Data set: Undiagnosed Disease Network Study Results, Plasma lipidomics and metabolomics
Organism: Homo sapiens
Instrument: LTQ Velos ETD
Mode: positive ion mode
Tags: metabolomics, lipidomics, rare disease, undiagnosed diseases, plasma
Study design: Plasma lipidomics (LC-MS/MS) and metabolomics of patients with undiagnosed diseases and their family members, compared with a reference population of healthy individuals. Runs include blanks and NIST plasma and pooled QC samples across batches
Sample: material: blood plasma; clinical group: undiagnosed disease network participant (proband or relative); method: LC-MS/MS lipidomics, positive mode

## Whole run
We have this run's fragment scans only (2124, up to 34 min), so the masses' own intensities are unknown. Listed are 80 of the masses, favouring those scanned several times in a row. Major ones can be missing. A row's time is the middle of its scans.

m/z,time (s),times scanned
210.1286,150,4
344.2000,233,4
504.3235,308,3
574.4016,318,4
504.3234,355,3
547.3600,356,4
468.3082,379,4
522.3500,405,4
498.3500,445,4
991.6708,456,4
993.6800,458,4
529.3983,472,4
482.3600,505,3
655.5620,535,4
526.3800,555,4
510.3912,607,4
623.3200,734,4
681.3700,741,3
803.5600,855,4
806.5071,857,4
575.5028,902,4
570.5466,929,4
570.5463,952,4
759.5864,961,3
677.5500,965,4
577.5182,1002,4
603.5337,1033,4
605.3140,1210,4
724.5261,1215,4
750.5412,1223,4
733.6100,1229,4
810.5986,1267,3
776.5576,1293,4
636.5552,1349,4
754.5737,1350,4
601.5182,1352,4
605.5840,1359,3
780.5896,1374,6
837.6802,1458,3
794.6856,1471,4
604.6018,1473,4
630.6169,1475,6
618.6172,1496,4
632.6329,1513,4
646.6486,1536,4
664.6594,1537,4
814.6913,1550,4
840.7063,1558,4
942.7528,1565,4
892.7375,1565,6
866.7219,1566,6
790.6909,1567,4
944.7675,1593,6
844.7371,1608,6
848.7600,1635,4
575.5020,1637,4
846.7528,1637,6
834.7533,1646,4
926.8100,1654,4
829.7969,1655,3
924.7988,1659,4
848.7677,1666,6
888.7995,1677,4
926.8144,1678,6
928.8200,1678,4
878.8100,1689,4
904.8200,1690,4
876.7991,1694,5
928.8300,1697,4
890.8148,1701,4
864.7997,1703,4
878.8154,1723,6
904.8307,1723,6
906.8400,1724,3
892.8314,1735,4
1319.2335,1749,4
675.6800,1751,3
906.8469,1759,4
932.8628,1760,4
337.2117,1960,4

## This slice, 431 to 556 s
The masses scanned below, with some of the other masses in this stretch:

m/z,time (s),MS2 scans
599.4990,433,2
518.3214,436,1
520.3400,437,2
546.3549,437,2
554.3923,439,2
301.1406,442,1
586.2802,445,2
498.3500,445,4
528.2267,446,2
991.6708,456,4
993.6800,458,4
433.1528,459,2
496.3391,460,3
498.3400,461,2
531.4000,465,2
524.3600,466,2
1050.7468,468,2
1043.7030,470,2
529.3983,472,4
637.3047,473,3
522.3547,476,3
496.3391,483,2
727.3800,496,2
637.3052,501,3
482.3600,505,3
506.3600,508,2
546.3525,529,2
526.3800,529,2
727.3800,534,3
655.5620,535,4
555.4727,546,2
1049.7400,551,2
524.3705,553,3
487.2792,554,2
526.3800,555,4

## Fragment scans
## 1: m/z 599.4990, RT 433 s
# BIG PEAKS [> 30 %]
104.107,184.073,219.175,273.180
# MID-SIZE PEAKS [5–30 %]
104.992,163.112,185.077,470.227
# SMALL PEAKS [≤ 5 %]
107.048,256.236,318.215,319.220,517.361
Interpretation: Fragments with one fitting formula: 163.112 C11H15O+, 104.107 C5H14NO+. Often a marker: 104.107 (choline); isomers are possible.

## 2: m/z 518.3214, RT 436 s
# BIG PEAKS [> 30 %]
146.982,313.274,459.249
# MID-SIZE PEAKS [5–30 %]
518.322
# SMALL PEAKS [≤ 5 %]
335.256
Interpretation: Tentatively the lipid LPC 16:0 (C24H50NO7P, [M+Na]+). Estimated probability 0.64.
Fragment ions: 146.982: C2H5NaO4P+; 313.274: C19H37O3+; 459.249: C21H41NaO7P+ (loss of C3H9N); 518.322: C24H50NNaO7P+ precursor

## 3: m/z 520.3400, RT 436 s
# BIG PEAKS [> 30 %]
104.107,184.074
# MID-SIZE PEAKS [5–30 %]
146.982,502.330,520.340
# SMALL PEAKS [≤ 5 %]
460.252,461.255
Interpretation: Likely formula C26H50NO7P ([M+H]+, ion C26H51NO7P+). Estimated probability 0.96. Likely class: Glycerophospholipids.
Fragment ions: 104.107: C5H14NO+; 184.074: C5H15NO4P+; 502.330: C26H49NO6P+ (loss of H2O); 520.340: C26H51NO7P+ precursor

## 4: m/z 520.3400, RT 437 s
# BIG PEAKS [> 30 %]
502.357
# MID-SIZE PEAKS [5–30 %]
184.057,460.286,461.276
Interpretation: Best ion formula, uncertain: C26H51NO7P+. This scan alone may not settle the call. Some main peaks are unassigned, so the spectrum may be mixed.

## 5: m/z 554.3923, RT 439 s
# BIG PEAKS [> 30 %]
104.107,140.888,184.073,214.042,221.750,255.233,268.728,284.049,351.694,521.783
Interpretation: Best ion formula, uncertain: C26H57N3O7P+. This scan alone may not settle the call.

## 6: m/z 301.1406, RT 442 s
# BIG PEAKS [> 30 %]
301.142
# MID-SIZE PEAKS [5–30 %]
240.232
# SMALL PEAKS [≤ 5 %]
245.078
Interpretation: Ion formula C16H22NaO4+; adduct and structure open. Another ion of the same compound would help confirm this.

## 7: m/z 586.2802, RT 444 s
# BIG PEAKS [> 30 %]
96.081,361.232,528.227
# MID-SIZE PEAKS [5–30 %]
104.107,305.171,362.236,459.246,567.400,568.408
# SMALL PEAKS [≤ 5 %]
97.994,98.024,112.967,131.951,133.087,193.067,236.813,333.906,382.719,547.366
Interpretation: Fragments with one fitting formula: 104.107 C5H14NO+, 96.081 C6H10N+. Often a marker: 104.107 (choline); isomers are possible.

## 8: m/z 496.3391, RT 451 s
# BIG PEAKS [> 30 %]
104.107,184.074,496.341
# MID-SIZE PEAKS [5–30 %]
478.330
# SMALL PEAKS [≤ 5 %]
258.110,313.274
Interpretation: Lipid: LPC 16:0 (C24H50NO7P, [M+H]+). Branching and the place of the chain on the backbone are not determined.
Fragment ions: 104.107: C5H14NO+; 184.074: C5H15NO4P+; 313.274: C19H37O3+; 478.330: C24H49NO6P+ (loss of H2O); 496.341: C24H51NO7P+ precursor

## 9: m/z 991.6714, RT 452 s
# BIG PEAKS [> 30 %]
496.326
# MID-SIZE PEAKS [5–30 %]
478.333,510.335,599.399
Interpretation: Appears at about the same time as scan 8, and together they fit one molecule, C24H50NO7P, as [M+H]+ there and [2M+H]+ here. That would make the ion C48H101N2O14P2+.
Fragment ions: 478.333: C31H44NO3+

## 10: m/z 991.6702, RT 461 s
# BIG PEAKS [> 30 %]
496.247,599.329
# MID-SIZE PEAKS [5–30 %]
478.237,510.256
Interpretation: Appears at about the same time as scan 8, and the two masses fit one molecule, C24H50NO7P, as [M+H]+ there and [2M+H]+ here. That would make the ion C48H101N2O14P2+.

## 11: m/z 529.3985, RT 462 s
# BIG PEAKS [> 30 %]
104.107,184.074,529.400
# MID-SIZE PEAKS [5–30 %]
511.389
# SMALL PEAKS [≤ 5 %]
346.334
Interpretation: Formula candidates: C32H53N2O4+ 0.81; C25H58N2O7P+ 0.18. The first would be C32H52N2O4 as [M+H]+. If C32H53N2O4+: fragments: 511.389 C32H51N2O3+, 104.107 C5H14NO+. Losses from the precursor: H2O to 511.389.

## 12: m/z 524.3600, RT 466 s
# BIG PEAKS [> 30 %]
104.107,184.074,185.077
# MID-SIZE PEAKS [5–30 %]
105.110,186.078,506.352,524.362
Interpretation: Best ion formula, uncertain: C26H53NO7P+. What was isolated is the M+2 isotope of that ion. Estimated probability 0.83.

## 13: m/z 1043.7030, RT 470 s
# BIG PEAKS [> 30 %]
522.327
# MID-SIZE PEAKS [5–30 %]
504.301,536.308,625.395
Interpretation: Ion formula C52H105N2O14P2+; adduct and structure open. This scan alone may not settle the call. Some main peaks are unassigned, so the spectrum may be mixed.

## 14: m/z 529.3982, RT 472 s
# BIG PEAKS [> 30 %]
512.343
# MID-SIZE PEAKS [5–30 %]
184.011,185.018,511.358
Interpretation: Best ion formula, uncertain: C32H53N2O4+. This scan alone may not settle the call. Some main peaks are unassigned, so the spectrum may be mixed.

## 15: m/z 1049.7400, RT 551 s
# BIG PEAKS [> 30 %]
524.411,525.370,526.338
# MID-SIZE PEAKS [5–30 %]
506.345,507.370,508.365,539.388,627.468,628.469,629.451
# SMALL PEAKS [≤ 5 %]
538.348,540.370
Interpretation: Ion formula C52H109N2O14P2+; adduct and structure open. What was isolated is the M+2 isotope of that ion.

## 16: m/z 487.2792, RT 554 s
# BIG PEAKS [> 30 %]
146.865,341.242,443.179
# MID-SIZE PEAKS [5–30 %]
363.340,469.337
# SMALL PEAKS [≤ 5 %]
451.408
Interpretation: Best ion formula, uncertain: C23H45NaO7P+. This scan alone may not settle the call.

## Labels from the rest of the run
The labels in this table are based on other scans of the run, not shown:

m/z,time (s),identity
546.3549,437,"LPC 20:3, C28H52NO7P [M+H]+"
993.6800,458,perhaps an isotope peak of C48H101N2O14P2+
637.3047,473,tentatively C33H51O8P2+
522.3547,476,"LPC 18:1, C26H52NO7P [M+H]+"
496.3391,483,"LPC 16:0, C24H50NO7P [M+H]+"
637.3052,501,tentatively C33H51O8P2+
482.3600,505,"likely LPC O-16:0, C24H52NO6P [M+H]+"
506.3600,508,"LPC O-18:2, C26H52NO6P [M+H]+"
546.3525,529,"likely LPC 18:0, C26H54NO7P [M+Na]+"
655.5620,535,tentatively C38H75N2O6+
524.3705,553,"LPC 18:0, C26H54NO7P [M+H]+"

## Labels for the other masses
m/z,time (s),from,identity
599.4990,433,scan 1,unknown
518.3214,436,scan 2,"tentatively LPC 16:0, C24H50NO7P [M+Na]+"
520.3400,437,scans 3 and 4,probably C26H50NO7P [M+H]+
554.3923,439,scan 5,tentatively C26H57N3O7P+
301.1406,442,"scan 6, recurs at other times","probably C16H22NaO4+ (perhaps background, or a peak's tail)"
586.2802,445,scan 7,unknown
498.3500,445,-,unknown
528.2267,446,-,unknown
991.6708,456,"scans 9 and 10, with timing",probably [2M+H]+ of the molecule that gives 496.3391 (LPC 16:0)
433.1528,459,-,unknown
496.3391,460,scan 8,"LPC 16:0, C24H50NO7P [M+H]+"
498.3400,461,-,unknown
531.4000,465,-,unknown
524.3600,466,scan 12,perhaps an isotope peak of C26H53NO7P+
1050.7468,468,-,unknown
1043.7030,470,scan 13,probably C52H105N2O14P2+ (the spectrum may be mixed)
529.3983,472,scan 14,tentatively C32H53N2O4+ (the spectrum may be mixed)
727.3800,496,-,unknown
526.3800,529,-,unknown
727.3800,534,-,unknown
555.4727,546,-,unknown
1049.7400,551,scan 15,perhaps an isotope peak of C52H109N2O14P2+
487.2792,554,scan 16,tentatively C23H45NaO7P+
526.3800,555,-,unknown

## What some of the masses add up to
- At 460 s, 2 masses probably come from one molecule, LPC 16:0 (C24H50NO7P): 496.3391 [M+H]+ and 991.6708 [2M+H]+.